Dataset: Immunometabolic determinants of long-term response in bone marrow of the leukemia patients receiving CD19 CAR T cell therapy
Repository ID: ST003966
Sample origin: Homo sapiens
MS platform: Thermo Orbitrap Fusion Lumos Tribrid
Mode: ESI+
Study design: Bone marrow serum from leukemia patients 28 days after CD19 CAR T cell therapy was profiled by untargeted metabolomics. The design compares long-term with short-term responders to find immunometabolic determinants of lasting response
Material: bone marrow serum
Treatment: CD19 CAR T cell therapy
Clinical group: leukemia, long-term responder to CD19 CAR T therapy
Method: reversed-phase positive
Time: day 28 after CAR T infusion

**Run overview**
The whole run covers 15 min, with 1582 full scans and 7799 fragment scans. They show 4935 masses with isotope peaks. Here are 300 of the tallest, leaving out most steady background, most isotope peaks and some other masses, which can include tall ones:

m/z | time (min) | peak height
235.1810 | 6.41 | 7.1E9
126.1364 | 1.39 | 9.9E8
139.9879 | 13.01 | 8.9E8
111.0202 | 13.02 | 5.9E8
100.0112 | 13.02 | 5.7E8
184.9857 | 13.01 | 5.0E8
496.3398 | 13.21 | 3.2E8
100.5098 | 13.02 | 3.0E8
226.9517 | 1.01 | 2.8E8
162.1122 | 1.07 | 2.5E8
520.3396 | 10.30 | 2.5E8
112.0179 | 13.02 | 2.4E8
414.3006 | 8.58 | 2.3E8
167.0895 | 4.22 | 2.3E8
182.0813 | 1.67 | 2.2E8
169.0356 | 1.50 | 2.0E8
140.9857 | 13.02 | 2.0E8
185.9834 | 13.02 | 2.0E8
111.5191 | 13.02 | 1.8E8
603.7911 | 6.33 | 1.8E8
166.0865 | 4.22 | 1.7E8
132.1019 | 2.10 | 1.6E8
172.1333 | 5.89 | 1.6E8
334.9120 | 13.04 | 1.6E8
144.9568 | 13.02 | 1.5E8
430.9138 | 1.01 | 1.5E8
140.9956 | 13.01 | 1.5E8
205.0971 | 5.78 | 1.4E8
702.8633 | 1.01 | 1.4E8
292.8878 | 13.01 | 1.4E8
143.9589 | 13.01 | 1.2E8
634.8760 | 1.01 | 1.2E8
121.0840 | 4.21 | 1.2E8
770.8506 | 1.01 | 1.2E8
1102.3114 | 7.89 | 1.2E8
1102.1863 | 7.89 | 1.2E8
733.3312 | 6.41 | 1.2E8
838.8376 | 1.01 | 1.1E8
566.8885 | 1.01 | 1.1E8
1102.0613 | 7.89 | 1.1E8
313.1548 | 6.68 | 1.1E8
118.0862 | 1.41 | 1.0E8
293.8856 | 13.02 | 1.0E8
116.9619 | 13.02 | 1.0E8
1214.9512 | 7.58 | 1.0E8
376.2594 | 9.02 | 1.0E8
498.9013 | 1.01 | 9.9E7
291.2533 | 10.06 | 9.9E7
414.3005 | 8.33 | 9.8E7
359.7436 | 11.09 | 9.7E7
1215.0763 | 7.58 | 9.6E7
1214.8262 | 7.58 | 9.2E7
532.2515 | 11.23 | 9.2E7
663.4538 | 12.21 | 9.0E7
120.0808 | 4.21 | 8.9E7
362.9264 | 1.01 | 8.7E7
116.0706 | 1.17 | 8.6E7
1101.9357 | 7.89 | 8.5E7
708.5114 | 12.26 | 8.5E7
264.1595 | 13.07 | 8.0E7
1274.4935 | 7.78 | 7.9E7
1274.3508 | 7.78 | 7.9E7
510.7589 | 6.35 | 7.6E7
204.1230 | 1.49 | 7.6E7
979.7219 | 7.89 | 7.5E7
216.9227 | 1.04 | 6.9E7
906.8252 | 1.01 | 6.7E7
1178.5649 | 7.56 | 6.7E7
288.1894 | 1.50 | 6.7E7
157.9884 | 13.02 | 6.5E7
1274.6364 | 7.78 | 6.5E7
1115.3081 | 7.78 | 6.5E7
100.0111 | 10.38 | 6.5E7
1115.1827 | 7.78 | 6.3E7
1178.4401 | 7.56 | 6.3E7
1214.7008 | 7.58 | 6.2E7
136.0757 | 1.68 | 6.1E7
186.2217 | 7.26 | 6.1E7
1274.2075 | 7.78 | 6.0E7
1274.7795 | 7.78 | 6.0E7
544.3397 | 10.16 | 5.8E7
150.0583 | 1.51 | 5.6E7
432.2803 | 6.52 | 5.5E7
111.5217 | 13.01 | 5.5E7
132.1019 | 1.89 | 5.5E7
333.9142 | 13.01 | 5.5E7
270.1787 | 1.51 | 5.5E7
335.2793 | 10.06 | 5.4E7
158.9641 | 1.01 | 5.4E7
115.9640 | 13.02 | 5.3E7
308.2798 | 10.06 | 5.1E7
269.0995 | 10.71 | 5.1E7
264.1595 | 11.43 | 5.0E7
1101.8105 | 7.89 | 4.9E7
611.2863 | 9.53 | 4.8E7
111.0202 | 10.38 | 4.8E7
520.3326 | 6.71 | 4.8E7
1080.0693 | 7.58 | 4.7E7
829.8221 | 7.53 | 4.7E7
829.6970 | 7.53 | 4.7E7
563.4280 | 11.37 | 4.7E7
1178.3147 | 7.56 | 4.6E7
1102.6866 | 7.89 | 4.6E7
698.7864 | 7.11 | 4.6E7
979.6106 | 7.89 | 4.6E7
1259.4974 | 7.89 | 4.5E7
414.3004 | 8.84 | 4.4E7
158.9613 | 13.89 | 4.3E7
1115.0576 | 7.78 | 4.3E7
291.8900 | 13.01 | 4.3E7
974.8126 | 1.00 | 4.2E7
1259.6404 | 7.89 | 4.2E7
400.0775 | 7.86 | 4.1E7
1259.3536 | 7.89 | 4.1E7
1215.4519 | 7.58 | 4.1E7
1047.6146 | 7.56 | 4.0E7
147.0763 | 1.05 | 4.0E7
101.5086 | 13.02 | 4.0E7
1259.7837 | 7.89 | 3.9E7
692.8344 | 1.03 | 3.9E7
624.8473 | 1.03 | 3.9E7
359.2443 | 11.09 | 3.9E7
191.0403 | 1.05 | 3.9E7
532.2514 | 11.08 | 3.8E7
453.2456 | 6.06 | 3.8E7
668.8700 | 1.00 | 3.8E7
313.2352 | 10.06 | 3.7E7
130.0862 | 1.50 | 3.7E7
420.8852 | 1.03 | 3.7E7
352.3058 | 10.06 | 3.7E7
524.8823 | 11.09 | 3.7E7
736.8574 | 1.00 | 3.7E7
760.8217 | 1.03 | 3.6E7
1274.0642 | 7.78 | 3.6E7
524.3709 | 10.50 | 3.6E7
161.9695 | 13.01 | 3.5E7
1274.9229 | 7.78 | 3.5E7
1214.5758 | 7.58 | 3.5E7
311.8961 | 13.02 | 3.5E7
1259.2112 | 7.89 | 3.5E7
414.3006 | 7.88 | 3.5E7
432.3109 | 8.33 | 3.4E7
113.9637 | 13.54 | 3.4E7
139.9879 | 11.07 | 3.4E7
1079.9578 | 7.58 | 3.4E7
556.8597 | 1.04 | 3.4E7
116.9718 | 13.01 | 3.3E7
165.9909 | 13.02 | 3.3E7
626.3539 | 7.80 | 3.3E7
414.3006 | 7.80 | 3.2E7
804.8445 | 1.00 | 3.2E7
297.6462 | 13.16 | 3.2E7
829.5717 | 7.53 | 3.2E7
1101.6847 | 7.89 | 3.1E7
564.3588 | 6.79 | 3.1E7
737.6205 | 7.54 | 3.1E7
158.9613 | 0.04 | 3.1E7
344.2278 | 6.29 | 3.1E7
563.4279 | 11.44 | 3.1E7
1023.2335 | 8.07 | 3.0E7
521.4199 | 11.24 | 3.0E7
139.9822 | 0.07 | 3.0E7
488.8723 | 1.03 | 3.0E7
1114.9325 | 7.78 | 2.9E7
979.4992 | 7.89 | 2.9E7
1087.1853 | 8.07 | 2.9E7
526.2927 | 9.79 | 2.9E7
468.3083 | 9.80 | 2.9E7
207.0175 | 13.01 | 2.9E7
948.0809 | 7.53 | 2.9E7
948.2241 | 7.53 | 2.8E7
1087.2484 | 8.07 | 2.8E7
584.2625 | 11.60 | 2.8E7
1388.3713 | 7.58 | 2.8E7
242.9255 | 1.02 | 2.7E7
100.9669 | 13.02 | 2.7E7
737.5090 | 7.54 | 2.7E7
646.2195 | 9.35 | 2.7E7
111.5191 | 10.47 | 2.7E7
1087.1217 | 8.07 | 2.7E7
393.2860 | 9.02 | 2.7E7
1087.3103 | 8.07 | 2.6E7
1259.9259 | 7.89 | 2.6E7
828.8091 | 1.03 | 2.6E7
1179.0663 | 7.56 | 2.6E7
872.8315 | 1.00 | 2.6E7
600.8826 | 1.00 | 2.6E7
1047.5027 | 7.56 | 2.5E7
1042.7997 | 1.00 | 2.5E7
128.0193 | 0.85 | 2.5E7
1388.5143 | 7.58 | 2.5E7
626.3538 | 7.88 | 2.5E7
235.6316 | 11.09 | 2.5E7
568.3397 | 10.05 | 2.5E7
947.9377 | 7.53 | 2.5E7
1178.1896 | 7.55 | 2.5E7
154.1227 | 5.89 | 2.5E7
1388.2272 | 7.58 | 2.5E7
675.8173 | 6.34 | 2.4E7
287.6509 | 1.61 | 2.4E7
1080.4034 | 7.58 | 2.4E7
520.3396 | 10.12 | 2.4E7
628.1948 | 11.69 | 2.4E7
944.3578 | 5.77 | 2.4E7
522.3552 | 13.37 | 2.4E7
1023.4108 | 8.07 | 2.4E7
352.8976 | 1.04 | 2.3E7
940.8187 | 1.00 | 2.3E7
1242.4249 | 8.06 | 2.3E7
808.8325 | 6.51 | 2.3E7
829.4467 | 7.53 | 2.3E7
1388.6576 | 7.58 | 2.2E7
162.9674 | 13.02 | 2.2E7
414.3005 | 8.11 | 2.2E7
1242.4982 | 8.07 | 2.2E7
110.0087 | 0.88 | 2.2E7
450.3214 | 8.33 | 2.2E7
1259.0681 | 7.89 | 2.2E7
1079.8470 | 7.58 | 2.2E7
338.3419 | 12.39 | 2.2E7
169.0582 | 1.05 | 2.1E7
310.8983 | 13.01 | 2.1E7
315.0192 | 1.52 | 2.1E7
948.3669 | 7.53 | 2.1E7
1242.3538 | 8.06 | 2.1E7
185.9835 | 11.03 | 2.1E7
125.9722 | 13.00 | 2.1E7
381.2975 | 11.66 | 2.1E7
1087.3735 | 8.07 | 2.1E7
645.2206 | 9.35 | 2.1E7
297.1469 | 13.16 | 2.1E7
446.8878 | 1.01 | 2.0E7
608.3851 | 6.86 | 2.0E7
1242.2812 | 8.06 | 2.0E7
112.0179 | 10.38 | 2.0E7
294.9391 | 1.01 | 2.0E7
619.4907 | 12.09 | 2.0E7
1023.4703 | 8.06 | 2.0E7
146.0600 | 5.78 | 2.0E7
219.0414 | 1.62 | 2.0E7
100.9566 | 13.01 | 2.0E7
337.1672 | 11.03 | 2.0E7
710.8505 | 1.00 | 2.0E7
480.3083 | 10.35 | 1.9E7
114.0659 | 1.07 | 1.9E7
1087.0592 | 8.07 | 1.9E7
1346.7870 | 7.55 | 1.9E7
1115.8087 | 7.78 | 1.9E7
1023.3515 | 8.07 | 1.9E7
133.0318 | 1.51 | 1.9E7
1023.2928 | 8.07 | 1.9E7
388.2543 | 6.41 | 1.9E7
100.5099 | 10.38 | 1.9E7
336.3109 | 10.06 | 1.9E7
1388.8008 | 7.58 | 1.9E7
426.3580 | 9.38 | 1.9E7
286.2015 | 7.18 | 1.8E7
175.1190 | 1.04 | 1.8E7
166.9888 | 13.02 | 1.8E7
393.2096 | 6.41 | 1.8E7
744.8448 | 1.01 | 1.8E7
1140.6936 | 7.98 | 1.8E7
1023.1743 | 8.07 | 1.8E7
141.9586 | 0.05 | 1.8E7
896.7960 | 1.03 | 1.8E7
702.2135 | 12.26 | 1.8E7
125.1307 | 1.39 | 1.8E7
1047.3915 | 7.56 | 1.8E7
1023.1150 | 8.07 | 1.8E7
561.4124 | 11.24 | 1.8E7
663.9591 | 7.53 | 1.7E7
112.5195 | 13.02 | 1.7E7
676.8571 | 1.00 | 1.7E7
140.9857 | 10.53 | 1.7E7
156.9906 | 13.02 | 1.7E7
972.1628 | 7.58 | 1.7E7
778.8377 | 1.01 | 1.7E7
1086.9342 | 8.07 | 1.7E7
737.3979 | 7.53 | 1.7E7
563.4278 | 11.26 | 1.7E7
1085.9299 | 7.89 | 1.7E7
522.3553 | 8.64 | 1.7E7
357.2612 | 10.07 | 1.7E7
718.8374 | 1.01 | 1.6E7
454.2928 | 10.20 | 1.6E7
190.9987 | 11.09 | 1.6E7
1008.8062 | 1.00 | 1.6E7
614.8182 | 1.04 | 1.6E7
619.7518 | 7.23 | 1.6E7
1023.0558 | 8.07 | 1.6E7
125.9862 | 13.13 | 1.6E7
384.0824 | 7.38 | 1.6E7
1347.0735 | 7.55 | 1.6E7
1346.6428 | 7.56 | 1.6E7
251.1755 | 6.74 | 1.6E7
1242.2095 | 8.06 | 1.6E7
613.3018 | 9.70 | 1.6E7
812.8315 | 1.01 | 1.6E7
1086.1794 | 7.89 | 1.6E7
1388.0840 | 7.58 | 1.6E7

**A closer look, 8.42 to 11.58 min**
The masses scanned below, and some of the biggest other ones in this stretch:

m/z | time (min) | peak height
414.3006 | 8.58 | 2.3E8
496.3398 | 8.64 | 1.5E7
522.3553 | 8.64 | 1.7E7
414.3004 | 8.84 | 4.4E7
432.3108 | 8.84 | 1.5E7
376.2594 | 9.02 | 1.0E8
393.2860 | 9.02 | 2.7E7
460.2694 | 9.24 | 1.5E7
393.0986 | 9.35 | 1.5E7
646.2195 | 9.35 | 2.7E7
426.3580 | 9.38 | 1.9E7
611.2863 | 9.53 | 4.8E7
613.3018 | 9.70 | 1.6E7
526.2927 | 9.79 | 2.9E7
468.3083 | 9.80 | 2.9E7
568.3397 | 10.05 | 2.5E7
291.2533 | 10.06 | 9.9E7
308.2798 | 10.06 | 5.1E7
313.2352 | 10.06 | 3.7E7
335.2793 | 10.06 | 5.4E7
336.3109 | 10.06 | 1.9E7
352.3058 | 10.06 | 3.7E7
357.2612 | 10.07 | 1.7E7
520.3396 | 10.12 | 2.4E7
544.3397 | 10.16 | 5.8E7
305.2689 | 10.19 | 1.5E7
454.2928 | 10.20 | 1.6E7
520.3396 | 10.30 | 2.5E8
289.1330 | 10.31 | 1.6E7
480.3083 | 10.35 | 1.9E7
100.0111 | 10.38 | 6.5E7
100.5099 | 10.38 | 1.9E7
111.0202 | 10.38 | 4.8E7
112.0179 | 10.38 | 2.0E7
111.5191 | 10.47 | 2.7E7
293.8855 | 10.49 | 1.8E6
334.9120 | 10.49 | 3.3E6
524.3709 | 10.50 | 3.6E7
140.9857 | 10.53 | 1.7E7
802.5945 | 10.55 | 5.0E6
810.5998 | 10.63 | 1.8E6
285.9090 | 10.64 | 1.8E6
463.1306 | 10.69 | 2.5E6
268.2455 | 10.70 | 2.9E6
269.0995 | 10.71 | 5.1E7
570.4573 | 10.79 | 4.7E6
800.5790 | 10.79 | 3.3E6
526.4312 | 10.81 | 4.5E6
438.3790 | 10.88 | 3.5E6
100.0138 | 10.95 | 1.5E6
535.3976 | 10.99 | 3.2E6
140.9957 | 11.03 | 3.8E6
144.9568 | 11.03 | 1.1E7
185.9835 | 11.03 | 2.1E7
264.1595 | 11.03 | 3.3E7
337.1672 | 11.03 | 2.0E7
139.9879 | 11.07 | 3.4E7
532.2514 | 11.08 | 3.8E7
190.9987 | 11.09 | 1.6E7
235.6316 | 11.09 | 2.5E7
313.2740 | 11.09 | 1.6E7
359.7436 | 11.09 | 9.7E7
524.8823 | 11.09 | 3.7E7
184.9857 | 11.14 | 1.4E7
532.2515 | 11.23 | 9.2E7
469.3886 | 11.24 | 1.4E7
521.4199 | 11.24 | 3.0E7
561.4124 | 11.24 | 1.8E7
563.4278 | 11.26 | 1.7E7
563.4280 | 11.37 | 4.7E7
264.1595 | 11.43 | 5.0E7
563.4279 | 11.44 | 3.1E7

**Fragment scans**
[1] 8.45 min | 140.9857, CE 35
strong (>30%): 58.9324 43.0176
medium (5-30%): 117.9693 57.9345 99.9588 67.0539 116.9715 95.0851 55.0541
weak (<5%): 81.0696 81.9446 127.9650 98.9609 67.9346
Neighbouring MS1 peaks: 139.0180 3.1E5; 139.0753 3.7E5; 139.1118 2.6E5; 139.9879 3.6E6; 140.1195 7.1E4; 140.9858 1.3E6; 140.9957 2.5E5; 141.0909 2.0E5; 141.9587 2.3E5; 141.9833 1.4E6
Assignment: Likely inorganic or metal-containing ion. Confidence 0.80.

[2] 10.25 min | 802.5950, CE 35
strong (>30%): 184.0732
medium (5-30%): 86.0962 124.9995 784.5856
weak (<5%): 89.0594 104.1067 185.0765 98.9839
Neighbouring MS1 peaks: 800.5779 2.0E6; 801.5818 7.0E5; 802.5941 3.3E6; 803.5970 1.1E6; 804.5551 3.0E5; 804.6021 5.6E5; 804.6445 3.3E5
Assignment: Lipid PC 36:2;O (C44H84NO9P, [M+H]+); chains and positions are not fixed. Confidence 0.93.
Peak formulas, by exact mass: 184.0732: C5H15NO4P+ | 124.9995: C2H6O4P+ | 86.0962: C5H12N+

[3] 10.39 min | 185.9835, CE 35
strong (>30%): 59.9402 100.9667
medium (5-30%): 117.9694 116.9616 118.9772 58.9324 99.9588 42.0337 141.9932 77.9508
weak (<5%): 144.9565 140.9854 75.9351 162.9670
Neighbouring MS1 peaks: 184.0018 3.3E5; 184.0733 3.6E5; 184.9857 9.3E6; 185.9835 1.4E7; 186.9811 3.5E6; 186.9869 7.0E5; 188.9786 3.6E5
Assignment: Likely inorganic or metal-containing ion. Confidence 0.80.

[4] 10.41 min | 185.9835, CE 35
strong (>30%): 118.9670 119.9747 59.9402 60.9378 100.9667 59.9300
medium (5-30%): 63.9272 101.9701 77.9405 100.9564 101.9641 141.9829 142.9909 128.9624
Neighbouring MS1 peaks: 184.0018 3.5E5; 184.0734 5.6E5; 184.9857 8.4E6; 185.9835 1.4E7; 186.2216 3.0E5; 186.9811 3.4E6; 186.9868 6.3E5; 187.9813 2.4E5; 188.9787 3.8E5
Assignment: Likely inorganic or metal-containing ion. Confidence 0.80.

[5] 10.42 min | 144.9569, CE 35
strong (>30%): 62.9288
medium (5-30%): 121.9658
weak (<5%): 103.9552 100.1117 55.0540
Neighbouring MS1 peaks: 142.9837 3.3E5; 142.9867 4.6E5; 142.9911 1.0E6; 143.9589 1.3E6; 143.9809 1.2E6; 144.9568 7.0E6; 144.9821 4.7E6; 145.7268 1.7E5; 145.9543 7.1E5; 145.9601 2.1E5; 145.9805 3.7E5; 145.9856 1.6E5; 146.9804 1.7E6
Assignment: Likely inorganic or metal-containing ion. Confidence 0.80.

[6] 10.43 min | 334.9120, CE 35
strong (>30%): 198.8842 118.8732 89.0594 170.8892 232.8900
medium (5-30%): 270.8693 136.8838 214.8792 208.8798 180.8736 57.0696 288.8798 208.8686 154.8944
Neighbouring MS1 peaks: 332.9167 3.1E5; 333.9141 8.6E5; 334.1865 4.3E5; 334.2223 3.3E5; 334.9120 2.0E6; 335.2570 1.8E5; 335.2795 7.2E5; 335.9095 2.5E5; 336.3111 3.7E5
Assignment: Small ions: 89.0594 C4H9O2+, 57.0696 C4H9+. Often a marker: 89.0594 (polyethylene glycol unit); isomers are possible. No formula scored well. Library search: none.

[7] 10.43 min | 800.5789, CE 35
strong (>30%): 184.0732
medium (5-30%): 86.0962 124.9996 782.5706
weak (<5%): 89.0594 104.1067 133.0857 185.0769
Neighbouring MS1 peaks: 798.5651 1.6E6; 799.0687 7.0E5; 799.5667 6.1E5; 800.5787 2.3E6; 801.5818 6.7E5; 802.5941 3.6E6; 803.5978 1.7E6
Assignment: Tentative composition C44H83NO9P+. Confidence 0.88. Likely class: Glycerophospholipids.
Peak formulas, by exact mass: 184.0732: C5H15NO4P+ | 124.9996: C2H6O4P+ | 86.0962: C5H12N+

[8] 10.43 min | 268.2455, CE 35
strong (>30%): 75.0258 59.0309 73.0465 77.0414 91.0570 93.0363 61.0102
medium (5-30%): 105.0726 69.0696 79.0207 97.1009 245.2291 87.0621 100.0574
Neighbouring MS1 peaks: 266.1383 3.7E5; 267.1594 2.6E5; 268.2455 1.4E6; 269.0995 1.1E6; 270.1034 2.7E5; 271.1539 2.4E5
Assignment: No formula scored well. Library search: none.

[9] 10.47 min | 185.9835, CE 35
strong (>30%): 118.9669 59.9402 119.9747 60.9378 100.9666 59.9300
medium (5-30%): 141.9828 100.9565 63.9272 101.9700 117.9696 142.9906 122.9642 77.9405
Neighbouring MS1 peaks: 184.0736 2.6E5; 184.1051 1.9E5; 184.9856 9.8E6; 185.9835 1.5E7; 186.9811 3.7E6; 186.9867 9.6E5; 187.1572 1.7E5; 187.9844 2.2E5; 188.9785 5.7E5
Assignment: Likely inorganic or metal-containing ion. Confidence 0.80.

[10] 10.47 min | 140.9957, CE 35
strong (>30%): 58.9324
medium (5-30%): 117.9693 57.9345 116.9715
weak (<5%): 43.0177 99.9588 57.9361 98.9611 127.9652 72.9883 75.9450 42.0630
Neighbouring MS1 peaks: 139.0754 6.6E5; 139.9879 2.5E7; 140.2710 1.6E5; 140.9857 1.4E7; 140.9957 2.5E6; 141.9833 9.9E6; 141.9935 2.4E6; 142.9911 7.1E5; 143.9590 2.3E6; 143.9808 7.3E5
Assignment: Likely inorganic or metal-containing ion. Confidence 0.80. The spectrum may be mixed.

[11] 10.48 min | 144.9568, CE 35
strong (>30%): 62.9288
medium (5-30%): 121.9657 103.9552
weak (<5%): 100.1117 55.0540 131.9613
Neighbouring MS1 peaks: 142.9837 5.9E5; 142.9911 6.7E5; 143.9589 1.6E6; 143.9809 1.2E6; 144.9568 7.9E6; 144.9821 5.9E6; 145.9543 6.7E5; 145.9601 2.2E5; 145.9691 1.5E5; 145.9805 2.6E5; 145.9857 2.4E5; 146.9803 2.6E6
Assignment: Likely inorganic or metal-containing ion. Confidence 0.80.

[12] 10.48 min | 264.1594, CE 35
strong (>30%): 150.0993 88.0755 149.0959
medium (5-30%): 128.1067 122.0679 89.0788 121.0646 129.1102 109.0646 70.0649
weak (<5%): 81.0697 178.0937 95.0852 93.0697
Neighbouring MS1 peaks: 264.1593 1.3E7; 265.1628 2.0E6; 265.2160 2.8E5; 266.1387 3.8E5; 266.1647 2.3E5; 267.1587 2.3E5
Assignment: Ion C15H22NO3+, likely [M+H]+ of C15H21NO3; structure open. Confidence 0.96.
Peak formulas, by exact mass: 149.0959: C10H13O+ | 128.1067: C7H14NO+ | 121.0646: C8H9O+ | 109.0646: C7H9O+ | 88.0755: C4H10NO+ | 81.0697: C6H9+ | 70.0649: C4H8N+
Structure candidates for C15H21NO3 [M+H]+, most likely first: 1-(4-methoxyphenyl)-2-methyl-2-morpholin-4-ylpropan-1-one, COc1ccc(C(=O)C(C)(C)N2CCOCC2)cc1 (0.27) | 1-(3-methoxyphenyl)-2-methyl-2-morpholin-4-ylpropan-1-one, COc1cccc(C(=O)C(C)(C)N2CCOCC2)c1 (0.05) | 2-(4-methoxyphenyl)-2-methyl-1-morpholin-4-ylpropan-1-one, COc1ccc(C(C)(C)C(=O)N2CCOCC2)cc1 (0.04) | other (0.64)

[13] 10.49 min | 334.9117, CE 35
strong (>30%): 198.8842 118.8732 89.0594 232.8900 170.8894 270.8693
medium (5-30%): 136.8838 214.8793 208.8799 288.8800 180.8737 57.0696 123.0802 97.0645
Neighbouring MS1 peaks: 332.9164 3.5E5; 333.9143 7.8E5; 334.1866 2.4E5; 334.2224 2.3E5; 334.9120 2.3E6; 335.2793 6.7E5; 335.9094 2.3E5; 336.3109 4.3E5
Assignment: Small ions: 123.0802 C8H11O+, 97.0645 C6H9O+, 89.0594 C4H9O2+, 57.0696 C4H9+. Often a marker: 89.0594 (polyethylene glycol unit); isomers are possible. No formula scored well. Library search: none.

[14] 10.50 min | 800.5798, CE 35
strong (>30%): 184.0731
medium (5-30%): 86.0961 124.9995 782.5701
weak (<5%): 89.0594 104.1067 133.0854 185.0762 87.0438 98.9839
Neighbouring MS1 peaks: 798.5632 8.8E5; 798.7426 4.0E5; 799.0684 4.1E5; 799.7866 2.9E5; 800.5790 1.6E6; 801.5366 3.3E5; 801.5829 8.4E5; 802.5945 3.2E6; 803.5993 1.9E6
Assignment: Tentative composition C44H83NO9P+. Confidence 0.88.
Peak formulas, by exact mass: 184.0731: C5H15NO4P+ | 124.9995: C2H6O4P+ | 86.0961: C5H12N+

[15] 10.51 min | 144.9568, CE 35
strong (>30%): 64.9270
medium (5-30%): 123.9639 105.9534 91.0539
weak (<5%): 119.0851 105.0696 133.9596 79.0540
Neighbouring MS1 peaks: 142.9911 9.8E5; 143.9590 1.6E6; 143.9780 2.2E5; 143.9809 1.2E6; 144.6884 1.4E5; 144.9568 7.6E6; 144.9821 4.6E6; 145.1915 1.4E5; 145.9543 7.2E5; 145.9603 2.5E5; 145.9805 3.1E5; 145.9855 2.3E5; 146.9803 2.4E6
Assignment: Likely inorganic or metal-containing ion. Confidence 0.80.

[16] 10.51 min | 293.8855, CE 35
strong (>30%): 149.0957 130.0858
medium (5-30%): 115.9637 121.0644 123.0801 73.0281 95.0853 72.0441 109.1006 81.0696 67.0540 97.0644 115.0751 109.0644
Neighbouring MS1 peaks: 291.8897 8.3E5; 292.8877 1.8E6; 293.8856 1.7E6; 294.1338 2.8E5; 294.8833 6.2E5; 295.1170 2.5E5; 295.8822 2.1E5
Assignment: Small ions: 81.0696 C6H9+, 73.0281 C3H5O2+, 72.0441 C3H6NO+, 67.0540 C5H7+. No formula scored well. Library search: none.

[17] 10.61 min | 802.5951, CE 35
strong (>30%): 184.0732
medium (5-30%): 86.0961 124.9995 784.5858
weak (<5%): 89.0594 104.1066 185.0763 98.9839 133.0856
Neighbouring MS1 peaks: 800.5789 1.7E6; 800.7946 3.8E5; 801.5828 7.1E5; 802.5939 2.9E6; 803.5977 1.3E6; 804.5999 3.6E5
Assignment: Lipid PC 36:2;O (C44H84NO9P, [M+H]+); chains and positions are not fixed. Confidence 0.93.
Peak formulas, by exact mass: 184.0732: C5H15NO4P+ | 124.9995: C2H6O4P+ | 86.0961: C5H12N+

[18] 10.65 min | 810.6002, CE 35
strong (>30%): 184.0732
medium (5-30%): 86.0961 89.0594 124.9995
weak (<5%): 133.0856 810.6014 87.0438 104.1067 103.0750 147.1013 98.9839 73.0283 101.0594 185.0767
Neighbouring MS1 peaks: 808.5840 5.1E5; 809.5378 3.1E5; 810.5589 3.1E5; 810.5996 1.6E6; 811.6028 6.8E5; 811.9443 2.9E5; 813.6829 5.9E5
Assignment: [M+H]+ of PC 38:4, C46H84NO8P (rule-based lipid annotation). Sum composition; the individual chains are not resolved.
Peak formulas, by exact mass: 810.6014: C46H85NO8P+ precursor | 184.0732: C5H15NO4P+ | 124.9995: C2H6O4P+ | 86.0961: C5H12N+

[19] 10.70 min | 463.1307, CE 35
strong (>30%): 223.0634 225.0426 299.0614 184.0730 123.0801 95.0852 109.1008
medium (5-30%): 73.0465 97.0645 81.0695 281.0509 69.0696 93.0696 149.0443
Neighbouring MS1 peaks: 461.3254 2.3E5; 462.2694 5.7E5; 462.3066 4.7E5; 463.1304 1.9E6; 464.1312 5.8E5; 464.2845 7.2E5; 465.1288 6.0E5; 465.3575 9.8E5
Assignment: Small ions: 149.0443 C5H9O5+, 123.0801 C8H11O+, 109.1008 C8H13+, 97.0645 C6H9O+, 95.0852 C7H11+, 93.0696 C7H9+, 81.0695 C6H9+, 69.0696 C5H9+. No formula scored well. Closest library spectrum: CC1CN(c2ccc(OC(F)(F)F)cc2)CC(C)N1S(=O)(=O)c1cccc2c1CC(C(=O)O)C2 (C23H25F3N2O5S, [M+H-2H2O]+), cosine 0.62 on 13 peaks; too weak to name it.

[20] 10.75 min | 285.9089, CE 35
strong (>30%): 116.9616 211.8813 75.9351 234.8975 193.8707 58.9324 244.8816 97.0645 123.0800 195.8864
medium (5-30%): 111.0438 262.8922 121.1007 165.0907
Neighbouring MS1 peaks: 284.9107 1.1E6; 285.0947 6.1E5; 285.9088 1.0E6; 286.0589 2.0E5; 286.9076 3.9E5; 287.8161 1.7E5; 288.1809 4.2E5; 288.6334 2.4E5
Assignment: No formula scored well. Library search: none.

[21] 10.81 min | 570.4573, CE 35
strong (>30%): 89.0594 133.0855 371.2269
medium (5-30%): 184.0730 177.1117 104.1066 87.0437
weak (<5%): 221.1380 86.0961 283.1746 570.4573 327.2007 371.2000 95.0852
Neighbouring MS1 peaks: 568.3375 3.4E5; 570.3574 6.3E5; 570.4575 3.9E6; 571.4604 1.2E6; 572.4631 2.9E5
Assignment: Ion C29H64NO9+, likely [M+NH4]+ of C29H60O9; structure open. Confidence 0.94. Likely class: Organooxygen compounds.
Peak formulas, by exact mass: 570.4573: C29H64NO9+ precursor | 371.2269: C16H35O9+ | 221.1380: C10H21O5+ | 177.1117: C8H17O4+ | 133.0855: C6H13O3+ | 89.0594: C4H9O2+ | 87.0437: C4H7O2+
Structure candidates for C29H60O9 [M+NH4]+, most likely first: CCCCCCCCCCCC(C)OCCOCCOCCOCCOCCOCCOCCOCCO (0.26) | CCCCCCCCCCCCCOCCOCCOCCOCCOCCOCCOCCOCCO (0.14) | CCCCCCCCCCC(CC)OCCOCCOCCOCCOCCOCCOCCOCCO (in silico) (0.04) | CCCCCCC(CCCCCC)OCCOCCOCCOCCOCCOCCOCCOCCO (in silico) (0.03) | other (0.53)

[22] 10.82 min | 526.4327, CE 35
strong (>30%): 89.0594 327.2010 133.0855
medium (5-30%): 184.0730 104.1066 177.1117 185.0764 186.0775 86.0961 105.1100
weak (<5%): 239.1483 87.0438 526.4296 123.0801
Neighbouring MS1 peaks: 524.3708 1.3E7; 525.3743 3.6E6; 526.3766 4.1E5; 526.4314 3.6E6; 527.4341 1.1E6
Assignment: Ion formula C27H60NO8+; adduct and structure open. Confidence 0.99. Likely class: Organooxygen compounds.
Peak formulas, by exact mass: 526.4296: C27H60NO8+ precursor | 327.2010: C14H31O8+

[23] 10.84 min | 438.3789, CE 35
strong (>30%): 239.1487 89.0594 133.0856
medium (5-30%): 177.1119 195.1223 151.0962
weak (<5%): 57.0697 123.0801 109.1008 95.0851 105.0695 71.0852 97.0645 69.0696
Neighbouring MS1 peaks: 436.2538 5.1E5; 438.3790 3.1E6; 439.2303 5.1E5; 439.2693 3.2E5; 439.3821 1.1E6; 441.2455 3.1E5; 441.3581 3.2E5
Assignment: Ion C23H52NO6+, likely [M+NH4]+ of C23H48O6; structure open. Confidence 0.97. Likely class: Organooxygen compounds.
Peak formulas, by exact mass: 239.1487: C10H23O6+ | 195.1223: C8H19O5+ | 151.0962: C6H15O4+
Structure candidates for C23H48O6 [M+NH4]+, most likely first: 2-[2-[2-[2-(2-tridecoxyethoxy)ethoxy]ethoxy]ethoxy]ethanol, CCCCCCCCCCCCCOCCOCCOCCOCCOCCO (0.22) | CCCCCCCCCCCC(C)OCCOCCOCCOCCOCCO (in silico) (0.05) | other (0.73)

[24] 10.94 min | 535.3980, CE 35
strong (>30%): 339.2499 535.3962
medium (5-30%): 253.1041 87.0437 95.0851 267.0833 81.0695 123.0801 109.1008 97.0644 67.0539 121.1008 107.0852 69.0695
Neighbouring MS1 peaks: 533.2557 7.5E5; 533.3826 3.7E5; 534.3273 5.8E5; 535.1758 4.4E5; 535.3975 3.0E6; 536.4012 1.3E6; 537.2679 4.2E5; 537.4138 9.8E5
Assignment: Small ions: 123.0801 C8H11O+, 121.1008 C9H13+, 109.1008 C8H13+, 107.0852 C8H11+, 97.0644 C6H9O+, 95.0851 C7H11+, 87.0437 C4H7O2+, 81.0695 C6H9+, 69.0695 C5H9+, 67.0539 C5H7+. No formula scored well. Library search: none.

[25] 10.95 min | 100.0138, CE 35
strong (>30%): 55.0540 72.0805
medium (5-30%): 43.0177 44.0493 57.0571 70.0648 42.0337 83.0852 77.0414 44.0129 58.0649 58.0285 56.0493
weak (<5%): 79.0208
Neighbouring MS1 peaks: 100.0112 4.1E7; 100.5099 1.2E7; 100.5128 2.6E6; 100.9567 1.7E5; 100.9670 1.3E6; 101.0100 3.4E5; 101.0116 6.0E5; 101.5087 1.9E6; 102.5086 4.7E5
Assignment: Small ions: 43.0177 C2H3O+. No formula scored well. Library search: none.

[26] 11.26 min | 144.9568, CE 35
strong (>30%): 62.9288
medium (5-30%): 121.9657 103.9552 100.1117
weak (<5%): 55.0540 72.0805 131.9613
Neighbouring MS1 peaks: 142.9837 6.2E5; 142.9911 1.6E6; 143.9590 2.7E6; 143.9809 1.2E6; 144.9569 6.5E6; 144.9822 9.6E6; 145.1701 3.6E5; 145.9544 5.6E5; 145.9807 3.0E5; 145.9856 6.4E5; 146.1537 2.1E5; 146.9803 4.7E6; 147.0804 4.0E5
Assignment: Likely inorganic or metal-containing ion. Confidence 0.80. The spectrum may be mixed.

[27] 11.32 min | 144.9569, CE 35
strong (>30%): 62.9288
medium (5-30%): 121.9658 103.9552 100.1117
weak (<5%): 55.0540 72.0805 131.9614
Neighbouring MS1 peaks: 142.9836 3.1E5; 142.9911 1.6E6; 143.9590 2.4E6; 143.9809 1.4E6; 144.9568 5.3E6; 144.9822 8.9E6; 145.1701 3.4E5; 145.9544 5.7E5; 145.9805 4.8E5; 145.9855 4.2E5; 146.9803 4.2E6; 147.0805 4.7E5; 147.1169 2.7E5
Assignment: Likely inorganic or metal-containing ion. Confidence 0.80. The spectrum may be mixed.

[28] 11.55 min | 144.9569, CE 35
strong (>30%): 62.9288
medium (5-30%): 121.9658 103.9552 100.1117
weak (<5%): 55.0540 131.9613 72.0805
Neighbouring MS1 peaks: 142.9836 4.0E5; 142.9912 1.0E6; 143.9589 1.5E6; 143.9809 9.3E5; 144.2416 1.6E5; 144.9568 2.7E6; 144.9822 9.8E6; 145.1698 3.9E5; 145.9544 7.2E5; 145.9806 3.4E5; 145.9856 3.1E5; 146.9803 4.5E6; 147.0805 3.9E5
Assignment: Likely inorganic or metal-containing ion. Confidence 0.80. The spectrum may be mixed.

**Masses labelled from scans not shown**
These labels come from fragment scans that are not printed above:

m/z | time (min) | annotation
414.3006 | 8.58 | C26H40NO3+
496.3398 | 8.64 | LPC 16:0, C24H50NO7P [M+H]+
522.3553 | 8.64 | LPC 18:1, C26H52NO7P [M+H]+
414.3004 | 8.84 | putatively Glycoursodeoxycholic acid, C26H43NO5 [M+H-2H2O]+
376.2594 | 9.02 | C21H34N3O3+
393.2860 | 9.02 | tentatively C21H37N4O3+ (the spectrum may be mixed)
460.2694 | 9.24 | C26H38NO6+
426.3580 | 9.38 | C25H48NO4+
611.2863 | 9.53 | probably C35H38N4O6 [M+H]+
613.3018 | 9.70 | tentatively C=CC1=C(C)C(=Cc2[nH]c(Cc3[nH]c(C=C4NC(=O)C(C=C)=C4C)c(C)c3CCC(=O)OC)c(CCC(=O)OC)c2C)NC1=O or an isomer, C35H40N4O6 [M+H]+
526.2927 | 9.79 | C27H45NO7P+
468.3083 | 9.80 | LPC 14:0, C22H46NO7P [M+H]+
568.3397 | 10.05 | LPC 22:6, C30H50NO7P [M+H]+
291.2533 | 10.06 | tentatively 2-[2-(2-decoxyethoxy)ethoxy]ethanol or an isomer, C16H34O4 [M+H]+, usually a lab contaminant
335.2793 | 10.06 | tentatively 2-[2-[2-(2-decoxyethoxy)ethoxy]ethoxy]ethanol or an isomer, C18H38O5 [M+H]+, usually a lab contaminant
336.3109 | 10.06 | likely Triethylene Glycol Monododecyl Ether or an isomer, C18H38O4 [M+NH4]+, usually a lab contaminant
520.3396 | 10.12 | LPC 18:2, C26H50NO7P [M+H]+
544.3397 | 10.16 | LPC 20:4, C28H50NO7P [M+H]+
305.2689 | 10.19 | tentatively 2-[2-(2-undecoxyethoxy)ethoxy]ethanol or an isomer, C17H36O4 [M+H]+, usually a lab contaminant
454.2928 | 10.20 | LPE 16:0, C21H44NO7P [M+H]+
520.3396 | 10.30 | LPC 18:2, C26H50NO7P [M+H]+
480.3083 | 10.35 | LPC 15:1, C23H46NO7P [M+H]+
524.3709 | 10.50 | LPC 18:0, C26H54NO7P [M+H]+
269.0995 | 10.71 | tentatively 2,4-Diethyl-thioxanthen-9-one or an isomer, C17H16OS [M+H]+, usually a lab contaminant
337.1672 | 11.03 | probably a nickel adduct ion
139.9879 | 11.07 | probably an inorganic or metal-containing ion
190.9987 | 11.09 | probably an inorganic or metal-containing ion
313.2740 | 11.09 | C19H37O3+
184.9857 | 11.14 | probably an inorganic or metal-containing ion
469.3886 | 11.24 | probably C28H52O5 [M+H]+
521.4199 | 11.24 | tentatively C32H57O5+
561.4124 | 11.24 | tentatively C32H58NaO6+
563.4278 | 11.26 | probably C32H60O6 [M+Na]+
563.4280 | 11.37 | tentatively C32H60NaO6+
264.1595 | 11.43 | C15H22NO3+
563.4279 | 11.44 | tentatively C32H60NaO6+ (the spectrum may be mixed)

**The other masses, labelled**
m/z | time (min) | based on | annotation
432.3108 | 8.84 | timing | probably [M+H-H2O]+ of the molecule that gives 414.3004 (putatively Glycoursodeoxycholic acid)
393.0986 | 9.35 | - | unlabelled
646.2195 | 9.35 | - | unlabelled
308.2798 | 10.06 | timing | probably [M+NH4]+ of the molecule that gives 291.2533 (tentatively 2-[2-(2-decoxyethoxy)ethoxy]ethanol or an isomer), usually a lab contaminant
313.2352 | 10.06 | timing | probably [M+Na]+ of the molecule that gives 291.2533 (tentatively 2-[2-(2-decoxyethoxy)ethoxy]ethanol or an isomer), usually a lab contaminant
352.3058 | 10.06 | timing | probably [M+NH4]+ of the molecule that gives 335.2793 (C18H38O5), usually a lab contaminant
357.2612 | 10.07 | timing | probably [M+Na]+ of the molecule that gives 335.2793 (C18H38O5), usually a lab contaminant
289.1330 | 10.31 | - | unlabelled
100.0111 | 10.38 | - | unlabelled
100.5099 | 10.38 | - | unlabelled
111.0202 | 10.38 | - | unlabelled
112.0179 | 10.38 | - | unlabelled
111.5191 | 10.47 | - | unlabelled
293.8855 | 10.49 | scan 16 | unlabelled
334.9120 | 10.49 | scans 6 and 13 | unlabelled
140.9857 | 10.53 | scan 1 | probably an inorganic or metal-containing ion
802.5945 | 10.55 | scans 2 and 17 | PC 36:2;O, C44H84NO9P [M+H]+
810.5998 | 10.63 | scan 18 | PC 38:4, C46H84NO8P [M+H]+
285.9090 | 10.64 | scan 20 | unlabelled
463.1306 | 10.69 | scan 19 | unlabelled
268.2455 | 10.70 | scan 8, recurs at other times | unlabelled (perhaps background, or a peak's tail)
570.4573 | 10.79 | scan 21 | probably C29H60O9 [M+NH4]+
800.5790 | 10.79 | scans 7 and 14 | tentatively C44H83NO9P+
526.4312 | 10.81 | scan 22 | C27H60NO8+
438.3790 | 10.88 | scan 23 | probably C23H48O6 [M+NH4]+
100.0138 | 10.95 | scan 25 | unlabelled
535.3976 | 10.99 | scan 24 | unlabelled
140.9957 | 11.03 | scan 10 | probably an inorganic or metal-containing ion
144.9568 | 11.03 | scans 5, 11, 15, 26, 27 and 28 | probably an inorganic or metal-containing ion
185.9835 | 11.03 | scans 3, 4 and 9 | probably an inorganic or metal-containing ion
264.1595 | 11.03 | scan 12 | probably C15H21NO3 [M+H]+
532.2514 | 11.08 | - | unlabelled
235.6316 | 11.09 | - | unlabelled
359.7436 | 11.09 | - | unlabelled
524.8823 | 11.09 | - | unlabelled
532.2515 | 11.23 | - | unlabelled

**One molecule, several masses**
- At 8.84 min, 2 masses probably come from one molecule, putatively Glycoursodeoxycholic acid (C26H43NO5): 414.3004 [M+H-2H2O]+ and 432.3108 [M+H-H2O]+.
- At 10.06 min, 3 masses probably come from one molecule, tentatively 2-[2-(2-decoxyethoxy)ethoxy]ethanol or an isomer (C16H34O4), usually a lab contaminant: 291.2533 [M+H]+, 313.2352 [M+Na]+ and 308.2798 [M+NH4]+.
- At 10.06 min, 3 masses probably come from one molecule, tentatively 2-[2-[2-(2-decoxyethoxy)ethoxy]ethoxy]ethanol or an isomer (C18H38O5), usually a lab contaminant: 335.2793 [M+H]+, 357.2612 [M+Na]+ and 352.3058 [M+NH4]+.